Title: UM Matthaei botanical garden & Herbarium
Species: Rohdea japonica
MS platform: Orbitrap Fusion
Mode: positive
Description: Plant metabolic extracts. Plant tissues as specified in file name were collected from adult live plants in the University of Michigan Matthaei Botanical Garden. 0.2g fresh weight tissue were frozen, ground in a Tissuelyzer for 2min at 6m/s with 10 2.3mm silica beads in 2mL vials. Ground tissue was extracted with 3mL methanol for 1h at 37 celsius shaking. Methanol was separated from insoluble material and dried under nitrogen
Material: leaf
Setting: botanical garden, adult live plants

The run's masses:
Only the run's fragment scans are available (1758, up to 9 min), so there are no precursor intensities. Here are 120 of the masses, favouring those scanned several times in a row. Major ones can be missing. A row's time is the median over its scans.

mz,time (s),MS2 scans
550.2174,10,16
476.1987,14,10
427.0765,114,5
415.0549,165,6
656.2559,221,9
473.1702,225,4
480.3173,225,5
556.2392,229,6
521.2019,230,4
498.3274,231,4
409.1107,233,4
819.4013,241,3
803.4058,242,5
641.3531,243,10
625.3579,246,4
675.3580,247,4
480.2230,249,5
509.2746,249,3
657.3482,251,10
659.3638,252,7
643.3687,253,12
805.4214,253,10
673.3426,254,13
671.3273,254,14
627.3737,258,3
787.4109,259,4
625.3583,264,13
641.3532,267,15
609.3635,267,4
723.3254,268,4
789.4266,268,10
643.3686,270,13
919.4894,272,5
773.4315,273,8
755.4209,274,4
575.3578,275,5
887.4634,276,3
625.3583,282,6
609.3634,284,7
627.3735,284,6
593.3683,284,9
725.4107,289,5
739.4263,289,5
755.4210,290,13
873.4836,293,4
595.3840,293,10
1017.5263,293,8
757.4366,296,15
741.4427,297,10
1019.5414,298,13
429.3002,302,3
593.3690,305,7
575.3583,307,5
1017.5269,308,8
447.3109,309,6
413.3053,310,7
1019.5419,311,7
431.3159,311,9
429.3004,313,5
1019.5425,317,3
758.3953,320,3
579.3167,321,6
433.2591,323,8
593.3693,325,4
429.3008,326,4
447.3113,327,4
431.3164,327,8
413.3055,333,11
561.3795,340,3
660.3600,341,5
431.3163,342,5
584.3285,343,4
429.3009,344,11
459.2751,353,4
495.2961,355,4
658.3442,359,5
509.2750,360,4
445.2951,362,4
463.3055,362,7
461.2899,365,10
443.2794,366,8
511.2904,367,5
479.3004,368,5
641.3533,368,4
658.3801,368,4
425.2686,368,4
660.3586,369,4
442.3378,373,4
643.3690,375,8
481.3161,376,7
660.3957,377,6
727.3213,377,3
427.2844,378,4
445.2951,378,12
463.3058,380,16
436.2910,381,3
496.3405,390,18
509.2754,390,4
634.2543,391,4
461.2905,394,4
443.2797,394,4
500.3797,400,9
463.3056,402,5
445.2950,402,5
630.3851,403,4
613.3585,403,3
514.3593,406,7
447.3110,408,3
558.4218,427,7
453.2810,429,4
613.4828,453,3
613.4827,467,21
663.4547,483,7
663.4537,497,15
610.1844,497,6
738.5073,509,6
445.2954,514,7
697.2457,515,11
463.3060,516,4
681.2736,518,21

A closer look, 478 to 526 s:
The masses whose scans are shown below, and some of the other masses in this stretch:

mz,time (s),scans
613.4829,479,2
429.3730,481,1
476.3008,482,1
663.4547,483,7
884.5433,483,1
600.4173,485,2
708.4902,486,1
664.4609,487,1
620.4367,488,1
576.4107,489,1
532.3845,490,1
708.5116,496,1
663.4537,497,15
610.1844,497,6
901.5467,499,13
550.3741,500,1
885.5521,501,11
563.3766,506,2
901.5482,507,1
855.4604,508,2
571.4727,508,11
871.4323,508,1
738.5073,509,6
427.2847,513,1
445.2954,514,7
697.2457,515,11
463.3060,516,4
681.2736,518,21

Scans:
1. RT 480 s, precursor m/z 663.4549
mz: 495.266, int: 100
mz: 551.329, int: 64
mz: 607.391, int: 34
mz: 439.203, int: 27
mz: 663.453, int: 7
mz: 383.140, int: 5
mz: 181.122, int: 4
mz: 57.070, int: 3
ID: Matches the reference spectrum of Tris(2,4-di-tert-butylphenyl)phosphate. Formula C42H63O4P, ion [M+H]+, structure CC(C)(C)c1ccc(OP(=O)(Oc2ccc(C(C)(C)C)cc2C(C)(C)C)Oc2ccc(C(C)(C)C)cc2C(C)(C)C)c(C(C)(C)C)c1. Belongs to Organic acids and derivatives > Organic phosphoric acids and derivatives.
Fragment ions:
  663.453 C42H64O4P+ precursor
  607.391 C38H56O4P+ (C4H8 lost)
  551.329 C34H48O4P+
  495.266 C30H40O4P+
  439.203 C26H32O4P+
  383.140 C22H24O4P+

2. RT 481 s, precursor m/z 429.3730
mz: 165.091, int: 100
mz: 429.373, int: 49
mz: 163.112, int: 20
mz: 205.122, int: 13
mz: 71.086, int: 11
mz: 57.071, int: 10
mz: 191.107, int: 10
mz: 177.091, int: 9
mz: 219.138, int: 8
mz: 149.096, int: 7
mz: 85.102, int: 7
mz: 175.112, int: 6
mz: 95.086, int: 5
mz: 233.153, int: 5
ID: The ion is C29H49O2+. Likely class: Prenol lipids.
Fragment ions:
  429.373 C29H49O2+ precursor
  233.153 C15H21O2+
  219.138 C14H19O2+
  205.122 C13H17O2+
  191.107 C12H15O2+
  177.091 C11H13O2+
  175.112 C12H15O+
  165.091 C10H13O2+
  163.112 C11H15O+
  149.096 C10H13O+
  95.086 C7H11+
  85.102 C6H13+
  71.086 C5H11+
  57.071 C4H9+

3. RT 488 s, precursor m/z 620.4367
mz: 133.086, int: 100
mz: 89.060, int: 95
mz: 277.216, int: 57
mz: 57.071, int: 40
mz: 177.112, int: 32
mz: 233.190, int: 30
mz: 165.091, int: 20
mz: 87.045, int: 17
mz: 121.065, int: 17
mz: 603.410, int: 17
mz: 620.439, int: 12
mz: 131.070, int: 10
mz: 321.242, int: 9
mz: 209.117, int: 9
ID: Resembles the [M+NH4]+ spectrum of Nonoxynol-9 (CCCCCCCCCc1ccc(OCCOCCOCCOCCOCCOCCOCCOCCOCCO)cc1, m/z 634.4525); the precursor differs by -CH2. 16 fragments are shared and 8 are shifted. So [M+NH4]+ of C32H58O10. Most simply one CH2 fewer (demethylated form or lower homolog), position undetermined. The scaffold is a hypothesis.
Fragment ions:
  620.439 C32H62NO10+ precursor
  603.410 C32H59O10+ (NH3 lost)
  321.242 C20H33O3+
  277.216 C18H29O2+
  233.190 C16H25O+
  209.117 C12H17O3+
  177.112 C8H17O4+
  165.091 C10H13O2+
  133.086 C6H13O3+
  131.070 C6H11O3+
  121.065 C8H9O+
  89.060 C4H9O2+
  87.045 C4H7O2+
  57.071 C4H9+

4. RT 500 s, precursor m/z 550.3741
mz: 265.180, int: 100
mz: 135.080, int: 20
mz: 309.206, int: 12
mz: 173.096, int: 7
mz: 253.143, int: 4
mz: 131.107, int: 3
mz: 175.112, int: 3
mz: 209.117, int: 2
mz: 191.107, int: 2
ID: The ion is C31H52NO7+. Likely class: Benzene and substituted derivatives.
Fragment ions:
  309.206 C18H29O4+
  265.180 C16H25O3+
  253.143 C14H21O4+
  173.096 C12H13O+
  135.080 C9H11O+

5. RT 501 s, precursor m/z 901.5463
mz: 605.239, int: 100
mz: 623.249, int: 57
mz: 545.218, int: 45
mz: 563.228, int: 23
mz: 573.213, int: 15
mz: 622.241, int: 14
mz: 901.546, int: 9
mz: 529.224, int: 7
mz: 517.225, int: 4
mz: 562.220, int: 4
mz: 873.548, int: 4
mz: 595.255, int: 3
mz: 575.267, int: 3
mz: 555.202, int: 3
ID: Best ion formula, uncertain: C55H73N4O7+.
Fragment ions:
  901.546 C55H73N4O7+ precursor
  623.249 C35H35N4O7+
  622.241 C35H34N4O7+•
  605.239 C35H33N4O6+
  573.213 C34H29N4O5+
  563.228 C33H31N4O5+
  545.218 C33H29N4O4+
  529.224 C33H29N4O3+
Possible structures for C55H72N4O7 [M+H]+ (probability):
  43% C=Cc1c(C)c2cc3nc(c4c5[nH]c(cc6nc(cc1[nH]2)C(C=O)=C6CC)c(C)c5C(=O)C4(O)C(=O)OC)C(CCC(=O)OCC=C(C)CCCC(C)CCCC(C)CCCC(C)C)C3C
  57% something else

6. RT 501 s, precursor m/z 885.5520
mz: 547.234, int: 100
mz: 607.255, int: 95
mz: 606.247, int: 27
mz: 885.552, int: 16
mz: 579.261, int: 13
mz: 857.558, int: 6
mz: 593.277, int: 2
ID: Tentatively Pheophytin-b, C=Cc1c(C)c2cc3nc(c4c5[nH]c(cc6nc(cc1[nH]2)C(C=O)=C6CC)c(C)c5C(=O)C4C(=O)OC)C(CCC(=O)OCC=C(C)CCCC(C)CCCC(C)CCCC(C)C)C3C or a related isomer (C55H72N4O6, [M+H]+). Likely class: Tetrapyrroles and derivatives.
Fragment ions:
  885.552 C55H73N4O6+ precursor
  857.558 C54H73N4O5+ (CO lost)
  607.255 C35H35N4O6+
  606.247 C35H34N4O6+•
  579.261 C34H35N4O5+
  547.234 C33H31N4O4+

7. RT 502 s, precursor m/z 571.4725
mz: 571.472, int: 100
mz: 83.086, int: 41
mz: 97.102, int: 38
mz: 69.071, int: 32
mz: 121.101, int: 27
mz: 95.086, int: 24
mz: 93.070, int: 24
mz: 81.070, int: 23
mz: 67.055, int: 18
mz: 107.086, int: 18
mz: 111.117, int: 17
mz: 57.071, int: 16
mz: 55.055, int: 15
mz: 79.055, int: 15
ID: Best ion formula, uncertain: C37H63O4+.
Fragment ions:
  571.472 C37H63O4+ precursor
  121.101 C9H13+
  111.117 C8H15+
  107.086 C8H11+
  97.102 C7H13+
  95.086 C7H11+
  93.070 C7H9+
  83.086 C6H11+
  81.070 C6H9+
  79.055 C6H7+
  69.071 C5H9+
  67.055 C5H7+
  57.071 C4H9+
  55.055 C4H7+

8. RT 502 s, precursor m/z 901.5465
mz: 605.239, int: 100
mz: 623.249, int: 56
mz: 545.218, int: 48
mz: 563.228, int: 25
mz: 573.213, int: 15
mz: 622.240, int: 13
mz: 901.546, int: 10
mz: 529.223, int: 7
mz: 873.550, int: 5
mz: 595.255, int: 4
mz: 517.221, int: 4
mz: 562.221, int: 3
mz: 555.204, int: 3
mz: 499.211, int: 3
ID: Best ion formula, uncertain: C55H73N4O7+.
Fragment ions:
  901.546 C55H73N4O7+ precursor
  623.249 C35H35N4O7+
  605.239 C35H33N4O6+
  595.255 C34H35N4O6+
  573.213 C34H29N4O5+
  563.228 C33H31N4O5+
  545.218 C33H29N4O4+
Possible structures for C55H72N4O7 [M+H]+ (probability):
  43% C=Cc1c(C)c2cc3nc(c4c5[nH]c(cc6nc(cc1[nH]2)C(C=O)=C6CC)c(C)c5C(=O)C4(O)C(=O)OC)C(CCC(=O)OCC=C(C)CCCC(C)CCCC(C)CCCC(C)C)C3C
  57% something else

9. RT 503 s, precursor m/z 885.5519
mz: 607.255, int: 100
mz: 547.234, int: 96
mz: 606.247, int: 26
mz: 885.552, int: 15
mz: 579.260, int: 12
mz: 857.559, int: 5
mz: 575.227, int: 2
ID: Tentatively Pheophytin-b, C=Cc1c(C)c2cc3nc(c4c5[nH]c(cc6nc(cc1[nH]2)C(C=O)=C6CC)c(C)c5C(=O)C4C(=O)OC)C(CCC(=O)OCC=C(C)CCCC(C)CCCC(C)CCCC(C)C)C3C or a related isomer (C55H72N4O6, [M+H]+). Likely class: Tetrapyrroles and derivatives.
Fragment ions:
  885.552 C55H73N4O6+ precursor
  857.559 C54H73N4O5+ (CO lost)
  607.255 C35H35N4O6+
  606.247 C35H34N4O6+•
  579.260 C34H35N4O5+
  547.234 C33H31N4O4+

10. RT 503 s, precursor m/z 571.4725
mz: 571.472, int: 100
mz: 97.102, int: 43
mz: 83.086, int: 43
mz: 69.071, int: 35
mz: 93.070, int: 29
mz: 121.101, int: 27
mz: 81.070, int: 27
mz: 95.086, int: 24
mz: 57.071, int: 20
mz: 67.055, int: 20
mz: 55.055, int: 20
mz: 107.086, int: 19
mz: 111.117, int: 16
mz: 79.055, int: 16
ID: Best ion formula, uncertain: C37H63O4+.
Fragment ions:
  571.472 C37H63O4+ precursor
  121.101 C9H13+
  111.117 C8H15+
  107.086 C8H11+
  97.102 C7H13+
  95.086 C7H11+
  93.070 C7H9+
  83.086 C6H11+
  81.070 C6H9+
  79.055 C6H7+
  69.071 C5H9+
  67.055 C5H7+
  57.071 C4H9+
  55.055 C4H7+

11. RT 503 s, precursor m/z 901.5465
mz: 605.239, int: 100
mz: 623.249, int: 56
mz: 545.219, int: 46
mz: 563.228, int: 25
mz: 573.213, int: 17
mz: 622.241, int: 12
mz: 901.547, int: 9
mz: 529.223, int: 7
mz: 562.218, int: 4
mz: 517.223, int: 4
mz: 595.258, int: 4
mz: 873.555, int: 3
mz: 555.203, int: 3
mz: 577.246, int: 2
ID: Best ion formula, uncertain: C55H73N4O7+.
Fragment ions:
  901.547 C55H73N4O7+ precursor
  623.249 C35H35N4O7+
  622.241 C35H34N4O7+•
  605.239 C35H33N4O6+
  573.213 C34H29N4O5+
  563.228 C33H31N4O5+
  545.219 C33H29N4O4+
Possible structures for C55H72N4O7 [M+H]+ (probability):
  43% C=Cc1c(C)c2cc3nc(c4c5[nH]c(cc6nc(cc1[nH]2)C(C=O)=C6CC)c(C)c5C(=O)C4(O)C(=O)OC)C(CCC(=O)OCC=C(C)CCCC(C)CCCC(C)CCCC(C)C)C3C
  57% something else

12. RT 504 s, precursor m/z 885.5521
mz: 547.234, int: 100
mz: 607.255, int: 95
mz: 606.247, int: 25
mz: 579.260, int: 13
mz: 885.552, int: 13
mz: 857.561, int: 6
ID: Tentatively Pheophytin-b, C=Cc1c(C)c2cc3nc(c4c5[nH]c(cc6nc(cc1[nH]2)C(C=O)=C6CC)c(C)c5C(=O)C4C(=O)OC)C(CCC(=O)OCC=C(C)CCCC(C)CCCC(C)CCCC(C)C)C3C or a related isomer (C55H72N4O6, [M+H]+). Likely class: Tetrapyrroles and derivatives.
Fragment ions:
  885.552 C55H73N4O6+ precursor
  607.255 C35H35N4O6+
  606.247 C35H34N4O6+•
  579.260 C34H35N4O5+
  547.234 C33H31N4O4+

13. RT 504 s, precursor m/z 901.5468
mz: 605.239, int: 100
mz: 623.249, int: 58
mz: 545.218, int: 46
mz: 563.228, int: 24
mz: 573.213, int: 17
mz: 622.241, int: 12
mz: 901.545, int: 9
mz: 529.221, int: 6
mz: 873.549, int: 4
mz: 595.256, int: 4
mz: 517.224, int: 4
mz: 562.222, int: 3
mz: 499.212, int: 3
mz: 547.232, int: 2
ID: Best ion formula, uncertain: C55H73N4O7+.
Fragment ions:
  901.545 C55H73N4O7+ precursor
  623.249 C35H35N4O7+
  622.241 C35H34N4O7+•
  605.239 C35H33N4O6+
  573.213 C34H29N4O5+
  563.228 C33H31N4O5+
  545.218 C33H29N4O4+
Possible structures for C55H72N4O7 [M+H]+ (probability):
  43% C=Cc1c(C)c2cc3nc(c4c5[nH]c(cc6nc(cc1[nH]2)C(C=O)=C6CC)c(C)c5C(=O)C4(O)C(=O)OC)C(CCC(=O)OCC=C(C)CCCC(C)CCCC(C)CCCC(C)C)C3C
  57% something else

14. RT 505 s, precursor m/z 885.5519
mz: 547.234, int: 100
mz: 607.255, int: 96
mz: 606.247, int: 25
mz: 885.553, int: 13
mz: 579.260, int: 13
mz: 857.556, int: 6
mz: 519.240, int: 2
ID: Tentatively Pheophytin-b, C=Cc1c(C)c2cc3nc(c4c5[nH]c(cc6nc(cc1[nH]2)C(C=O)=C6CC)c(C)c5C(=O)C4C(=O)OC)C(CCC(=O)OCC=C(C)CCCC(C)CCCC(C)CCCC(C)C)C3C or a related isomer (C55H72N4O6, [M+H]+). Likely class: Tetrapyrroles and derivatives.
Fragment ions:
  885.553 C55H73N4O6+ precursor
  857.556 C54H73N4O5+ (CO lost)
  607.255 C35H35N4O6+
  606.247 C35H34N4O6+•
  579.260 C34H35N4O5+
  547.234 C33H31N4O4+

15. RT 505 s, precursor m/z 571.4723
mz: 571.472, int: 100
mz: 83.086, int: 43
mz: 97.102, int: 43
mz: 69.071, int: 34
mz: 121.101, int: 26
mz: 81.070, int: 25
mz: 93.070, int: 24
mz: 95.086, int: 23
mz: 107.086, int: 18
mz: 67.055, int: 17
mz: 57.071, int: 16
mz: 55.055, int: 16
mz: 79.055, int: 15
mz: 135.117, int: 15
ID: Best ion formula, uncertain: C37H63O4+.
Fragment ions:
  571.472 C37H63O4+ precursor
  135.117 C10H15+
  121.101 C9H13+
  107.086 C8H11+
  97.102 C7H13+
  95.086 C7H11+
  93.070 C7H9+
  83.086 C6H11+
  81.070 C6H9+
  79.055 C6H7+
  69.071 C5H9+
  67.055 C5H7+
  57.071 C4H9+
  55.055 C4H7+

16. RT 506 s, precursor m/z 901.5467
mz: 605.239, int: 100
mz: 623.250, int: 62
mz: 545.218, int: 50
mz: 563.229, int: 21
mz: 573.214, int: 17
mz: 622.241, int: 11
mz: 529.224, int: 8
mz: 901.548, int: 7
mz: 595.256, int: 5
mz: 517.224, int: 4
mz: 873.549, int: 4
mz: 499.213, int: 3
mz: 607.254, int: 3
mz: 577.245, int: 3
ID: Best ion formula, uncertain: C55H73N4O7+.
Fragment ions:
  901.548 C55H73N4O7+ precursor
  623.250 C35H35N4O7+
  622.241 C35H34N4O7+•
  605.239 C35H33N4O6+
  595.256 C34H35N4O6+
  573.214 C34H29N4O5+
  563.229 C33H31N4O5+
  545.218 C33H29N4O4+
  529.224 C33H29N4O3+
  517.224 C32H29N4O3+
Possible structures for C55H72N4O7 [M+H]+ (probability):
  43% C=Cc1c(C)c2cc3nc(c4c5[nH]c(cc6nc(cc1[nH]2)C(C=O)=C6CC)c(C)c5C(=O)C4(O)C(=O)OC)C(CCC(=O)OCC=C(C)CCCC(C)CCCC(C)CCCC(C)C)C3C
  57% something else

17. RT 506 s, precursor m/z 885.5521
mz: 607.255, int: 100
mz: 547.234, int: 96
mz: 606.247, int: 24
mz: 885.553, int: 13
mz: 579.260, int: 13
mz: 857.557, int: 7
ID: Tentatively Pheophytin-b, C=Cc1c(C)c2cc3nc(c4c5[nH]c(cc6nc(cc1[nH]2)C(C=O)=C6CC)c(C)c5C(=O)C4C(=O)OC)C(CCC(=O)OCC=C(C)CCCC(C)CCCC(C)CCCC(C)C)C3C or a related isomer (C55H72N4O6, [M+H]+). Likely class: Tetrapyrroles and derivatives.
Fragment ions:
  885.553 C55H73N4O6+ precursor
  857.557 C54H73N4O5+ (CO lost)
  607.255 C35H35N4O6+
  606.247 C35H34N4O6+•
  579.260 C34H35N4O5+
  547.234 C33H31N4O4+

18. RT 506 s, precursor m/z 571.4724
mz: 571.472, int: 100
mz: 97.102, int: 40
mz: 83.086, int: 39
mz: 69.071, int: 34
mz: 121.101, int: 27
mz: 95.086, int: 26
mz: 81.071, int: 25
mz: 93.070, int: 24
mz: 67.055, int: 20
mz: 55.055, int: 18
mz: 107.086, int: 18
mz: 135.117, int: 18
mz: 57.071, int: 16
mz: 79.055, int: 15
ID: Best ion formula, uncertain: C37H63O4+.
Fragment ions:
  571.472 C37H63O4+ precursor
  135.117 C10H15+
  121.101 C9H13+
  107.086 C8H11+
  97.102 C7H13+
  95.086 C7H11+
  93.070 C7H9+
  83.086 C6H11+
  81.071 C6H9+
  79.055 C6H7+
  69.071 C5H9+
  67.055 C5H7+
  57.071 C4H9+
  55.055 C4H7+

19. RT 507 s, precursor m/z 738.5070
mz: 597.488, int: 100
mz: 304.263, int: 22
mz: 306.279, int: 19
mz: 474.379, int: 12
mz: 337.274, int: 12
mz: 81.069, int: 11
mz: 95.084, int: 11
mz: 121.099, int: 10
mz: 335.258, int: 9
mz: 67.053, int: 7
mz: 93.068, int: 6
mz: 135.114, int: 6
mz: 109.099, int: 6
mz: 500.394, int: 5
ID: Level 3: PE 36:5 | C41H72NO8P | [M+H]+.
Fragment ions:
  597.488 C39H65O4+
  337.274 C21H37O3+
  335.258 C21H35O3+
  306.279 C20H36NO+
  304.263 C20H34NO+
  67.053 C5H7+

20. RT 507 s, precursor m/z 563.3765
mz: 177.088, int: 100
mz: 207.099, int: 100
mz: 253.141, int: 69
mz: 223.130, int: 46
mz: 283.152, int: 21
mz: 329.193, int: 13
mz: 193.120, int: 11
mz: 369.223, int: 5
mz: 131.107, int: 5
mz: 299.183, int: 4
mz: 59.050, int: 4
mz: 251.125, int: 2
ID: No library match. Formula candidates: C27H56NaO10+, score 0.53. Top candidate: [M+Na]+ of C27H56O10. Under C27H56NaO10+: fragment formulas: 329.193 C15H30NaO6+, 131.107 C7H15O2+.

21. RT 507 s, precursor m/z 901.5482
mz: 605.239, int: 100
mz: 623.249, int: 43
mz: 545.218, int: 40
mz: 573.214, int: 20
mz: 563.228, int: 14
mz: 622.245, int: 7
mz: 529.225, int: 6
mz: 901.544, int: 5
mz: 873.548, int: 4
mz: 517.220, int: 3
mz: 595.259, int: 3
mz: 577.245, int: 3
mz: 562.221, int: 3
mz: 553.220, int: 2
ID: Best ion formula, uncertain: C55H73N4O7+.
Fragment ions:
  901.544 C55H73N4O7+ precursor
  623.249 C35H35N4O7+
  605.239 C35H33N4O6+
  573.214 C34H29N4O5+
  563.228 C33H31N4O5+
  545.218 C33H29N4O4+
Possible structures for C55H72N4O7 [M+H]+ (probability):
  43% C=Cc1c(C)c2cc3nc(c4c5[nH]c(cc6nc(cc1[nH]2)C(C=O)=C6CC)c(C)c5C(=O)C4(O)C(=O)OC)C(CCC(=O)OCC=C(C)CCCC(C)CCCC(C)CCCC(C)C)C3C
  57% something else

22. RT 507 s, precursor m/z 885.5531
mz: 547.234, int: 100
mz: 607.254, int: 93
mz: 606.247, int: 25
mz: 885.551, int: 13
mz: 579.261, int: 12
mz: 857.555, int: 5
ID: Tentatively Pheophytin-b, C=Cc1c(C)c2cc3nc(c4c5[nH]c(cc6nc(cc1[nH]2)C(C=O)=C6CC)c(C)c5C(=O)C4C(=O)OC)C(CCC(=O)OCC=C(C)CCCC(C)CCCC(C)CCCC(C)C)C3C or a related isomer (C55H72N4O6, [M+H]+). Likely class: Tetrapyrroles and derivatives.
Fragment ions:
  885.551 C55H73N4O6+ precursor
  607.254 C35H35N4O6+
  606.247 C35H34N4O6+•
  579.261 C34H35N4O5+
  547.234 C33H31N4O4+

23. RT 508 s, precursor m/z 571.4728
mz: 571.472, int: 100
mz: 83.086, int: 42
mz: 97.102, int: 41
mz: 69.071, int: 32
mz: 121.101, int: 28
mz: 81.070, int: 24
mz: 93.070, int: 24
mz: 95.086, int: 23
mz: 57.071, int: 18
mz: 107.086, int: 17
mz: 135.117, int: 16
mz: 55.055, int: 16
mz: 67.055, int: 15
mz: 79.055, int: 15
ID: Best ion formula, uncertain: C37H63O4+.
Fragment ions:
  571.472 C37H63O4+ precursor
  135.117 C10H15+
  121.101 C9H13+
  107.086 C8H11+
  97.102 C7H13+
  95.086 C7H11+
  93.070 C7H9+
  83.086 C6H11+
  81.070 C6H9+
  79.055 C6H7+
  69.071 C5H9+
  67.055 C5H7+
  57.071 C4H9+
  55.055 C4H7+

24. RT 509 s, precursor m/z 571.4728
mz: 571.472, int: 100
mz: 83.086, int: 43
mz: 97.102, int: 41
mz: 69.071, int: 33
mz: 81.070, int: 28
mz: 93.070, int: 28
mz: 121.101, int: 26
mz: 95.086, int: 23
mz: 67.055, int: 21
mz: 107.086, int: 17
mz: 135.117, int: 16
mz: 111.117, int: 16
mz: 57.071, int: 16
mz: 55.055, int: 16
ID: Best ion formula, uncertain: C37H63O4+.
Fragment ions:
  571.472 C37H63O4+ precursor
  135.117 C10H15+
  121.101 C9H13+
  111.117 C8H15+
  107.086 C8H11+
  97.102 C7H13+
  95.086 C7H11+
  93.070 C7H9+
  83.086 C6H11+
  81.070 C6H9+
  69.071 C5H9+
  67.055 C5H7+
  57.071 C4H9+
  55.055 C4H7+

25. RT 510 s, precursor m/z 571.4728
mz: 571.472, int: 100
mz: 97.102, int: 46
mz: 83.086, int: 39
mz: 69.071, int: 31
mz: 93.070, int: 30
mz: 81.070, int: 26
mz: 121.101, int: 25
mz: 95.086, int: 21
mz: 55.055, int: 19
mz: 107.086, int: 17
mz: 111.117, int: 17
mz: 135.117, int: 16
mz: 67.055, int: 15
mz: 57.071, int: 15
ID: Best ion formula, uncertain: C37H63O4+.
Fragment ions:
  571.472 C37H63O4+ precursor
  135.117 C10H15+
  121.101 C9H13+
  111.117 C8H15+
  107.086 C8H11+
  97.102 C7H13+
  95.086 C7H11+
  93.070 C7H9+
  83.086 C6H11+
  81.070 C6H9+
  69.071 C5H9+
  67.055 C5H7+
  57.071 C4H9+
  55.055 C4H7+

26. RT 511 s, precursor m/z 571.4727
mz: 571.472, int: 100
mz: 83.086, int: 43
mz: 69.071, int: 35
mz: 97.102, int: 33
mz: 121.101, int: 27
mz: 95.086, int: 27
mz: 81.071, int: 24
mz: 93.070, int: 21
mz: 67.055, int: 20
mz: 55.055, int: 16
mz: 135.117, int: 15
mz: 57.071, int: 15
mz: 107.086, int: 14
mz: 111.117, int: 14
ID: Best ion formula, uncertain: C37H63O4+.
Fragment ions:
  571.472 C37H63O4+ precursor
  135.117 C10H15+
  121.101 C9H13+
  111.117 C8H15+
  107.086 C8H11+
  97.102 C7H13+
  95.086 C7H11+
  93.070 C7H9+
  83.086 C6H11+
  81.071 C6H9+
  69.071 C5H9+
  67.055 C5H7+
  57.071 C4H9+
  55.055 C4H7+

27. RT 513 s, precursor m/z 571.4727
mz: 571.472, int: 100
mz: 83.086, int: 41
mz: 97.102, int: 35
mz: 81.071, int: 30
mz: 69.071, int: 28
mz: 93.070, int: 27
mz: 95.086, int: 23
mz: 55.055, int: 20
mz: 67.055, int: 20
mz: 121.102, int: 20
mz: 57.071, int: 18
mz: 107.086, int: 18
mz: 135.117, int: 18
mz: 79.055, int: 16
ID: Best ion formula, uncertain: C37H63O4+.
Fragment ions:
  571.472 C37H63O4+ precursor
  135.117 C10H15+
  121.102 C9H13+
  107.086 C8H11+
  97.102 C7H13+
  95.086 C7H11+
  93.070 C7H9+
  83.086 C6H11+
  81.071 C6H9+
  79.055 C6H7+
  69.071 C5H9+
  67.055 C5H7+
  57.071 C4H9+
  55.055 C4H7+

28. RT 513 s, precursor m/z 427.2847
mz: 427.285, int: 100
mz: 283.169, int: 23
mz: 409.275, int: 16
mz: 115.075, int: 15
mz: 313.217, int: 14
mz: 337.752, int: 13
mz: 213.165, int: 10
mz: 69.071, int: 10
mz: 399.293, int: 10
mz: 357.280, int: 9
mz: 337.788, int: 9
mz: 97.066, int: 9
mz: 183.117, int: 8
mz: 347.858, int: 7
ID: The ion is C27H39O4+.
Fragment ions:
  427.285 C27H39O4+ precursor
  409.275 C27H37O3+ (H2O lost)
  313.217 C21H29O2+
  283.169 C19H23O2+
  183.117 C14H15+
  115.075 C6H11O2+
  97.066 C6H9O+
  69.071 C5H9+
Possible structures (probability):
  19% CC1CCC2(OC1)OC1CC3C4CCC5CC(=O)C=CC5(C)C4C(=O)CC3(C)C1C2C as [M+H]+
  9% CC1CCC2(OC1)OC1CC3C4CC5OCC6(CCC(=O)C=C56)C4CCC3(C)C1C2C as [M+H]+
  5% Asparacosin a, CC1CCC2(OC1)OC1CC3C4CCC5=CC(=O)CCC5(C)C4CC(O)C3(C)C1(O)C2C as [M+H-H2O]+
  3% CC1CCC2(OC1)OC1CC3C4CCC5=CC(=O)CCC5(C=O)C4CCC3(C)C1C2C as [M+H]+
  64% something else

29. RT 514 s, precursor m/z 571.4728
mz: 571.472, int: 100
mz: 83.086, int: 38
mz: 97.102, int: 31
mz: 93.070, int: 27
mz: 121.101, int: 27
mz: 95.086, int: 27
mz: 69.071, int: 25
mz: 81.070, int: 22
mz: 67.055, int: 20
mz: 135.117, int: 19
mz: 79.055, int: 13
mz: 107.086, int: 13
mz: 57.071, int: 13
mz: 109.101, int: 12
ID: Best ion formula, uncertain: C37H63O4+.
Fragment ions:
  571.472 C37H63O4+ precursor
  135.117 C10H15+
  121.101 C9H13+
  109.101 C8H13+
  107.086 C8H11+
  97.102 C7H13+
  95.086 C7H11+
  93.070 C7H9+
  83.086 C6H11+
  81.070 C6H9+
  79.055 C6H7+
  69.071 C5H9+
  67.055 C5H7+
  57.071 C4H9+

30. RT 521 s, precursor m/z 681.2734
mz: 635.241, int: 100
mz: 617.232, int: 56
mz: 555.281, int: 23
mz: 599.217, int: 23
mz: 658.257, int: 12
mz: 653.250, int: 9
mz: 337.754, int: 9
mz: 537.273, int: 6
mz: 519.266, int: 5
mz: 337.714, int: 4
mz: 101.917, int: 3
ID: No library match. Formula candidates: C36H40F3N4O4S+, score 0.17.

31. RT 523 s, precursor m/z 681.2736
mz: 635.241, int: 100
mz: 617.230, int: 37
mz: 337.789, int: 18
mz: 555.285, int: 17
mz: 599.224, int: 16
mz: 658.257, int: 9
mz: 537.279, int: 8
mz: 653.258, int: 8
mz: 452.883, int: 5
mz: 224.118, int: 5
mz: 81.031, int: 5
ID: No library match. Formula candidates: C36H40F3N4O4S+, score 0.13.

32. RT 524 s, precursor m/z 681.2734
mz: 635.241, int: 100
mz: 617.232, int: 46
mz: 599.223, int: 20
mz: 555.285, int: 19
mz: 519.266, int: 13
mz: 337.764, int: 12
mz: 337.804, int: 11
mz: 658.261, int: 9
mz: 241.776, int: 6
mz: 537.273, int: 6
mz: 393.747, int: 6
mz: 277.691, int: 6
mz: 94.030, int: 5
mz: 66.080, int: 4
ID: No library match. No confident formula.

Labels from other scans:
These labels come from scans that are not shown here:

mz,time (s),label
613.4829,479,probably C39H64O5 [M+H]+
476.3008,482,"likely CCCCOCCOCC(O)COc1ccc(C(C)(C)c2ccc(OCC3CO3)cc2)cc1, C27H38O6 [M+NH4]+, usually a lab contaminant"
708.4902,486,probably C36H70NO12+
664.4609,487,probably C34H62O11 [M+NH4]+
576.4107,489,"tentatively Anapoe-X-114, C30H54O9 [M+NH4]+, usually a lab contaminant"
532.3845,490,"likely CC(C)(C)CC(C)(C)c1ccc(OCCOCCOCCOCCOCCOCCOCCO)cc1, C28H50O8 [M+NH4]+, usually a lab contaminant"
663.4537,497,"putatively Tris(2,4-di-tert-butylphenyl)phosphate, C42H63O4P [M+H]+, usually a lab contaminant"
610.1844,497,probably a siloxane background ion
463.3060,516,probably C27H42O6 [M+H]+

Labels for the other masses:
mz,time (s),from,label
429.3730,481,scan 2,C29H49O2+
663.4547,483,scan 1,"putatively Tris(2,4-di-tert-butylphenyl)phosphate, C42H63O4P [M+H]+, usually a lab contaminant"
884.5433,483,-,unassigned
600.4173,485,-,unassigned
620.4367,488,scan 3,probably C32H58O10 [M+NH4]+
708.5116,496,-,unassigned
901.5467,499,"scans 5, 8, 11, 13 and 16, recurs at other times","tentatively C55H73N4O7+ (perhaps background, or a peak's tail)"
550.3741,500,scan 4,C31H52NO7+
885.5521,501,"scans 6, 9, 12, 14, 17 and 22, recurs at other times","tentatively Pheophytin-b or an isomer, C55H72N4O6 [M+H]+ (perhaps background, or a peak's tail)"
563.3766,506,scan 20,unassigned
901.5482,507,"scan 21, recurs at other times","tentatively C55H73N4O7+ (perhaps background, or a peak's tail)"
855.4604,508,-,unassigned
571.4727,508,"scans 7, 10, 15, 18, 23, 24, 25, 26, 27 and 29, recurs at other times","tentatively C37H63O4+ (perhaps background, or a peak's tail)"
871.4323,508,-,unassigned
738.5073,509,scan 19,"PE 36:5, C41H72NO8P [M+H]+"
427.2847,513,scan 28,C27H39O4+
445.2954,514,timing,probably [M+H-H2O]+ of the molecule that gives 463.3060 (C27H42O6)
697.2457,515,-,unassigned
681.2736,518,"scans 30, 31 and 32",unassigned

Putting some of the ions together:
- At 516 s, 2 masses probably come from one molecule, C27H42O6: 463.3060 [M+H]+ and 445.2954 [M+H-H2O]+.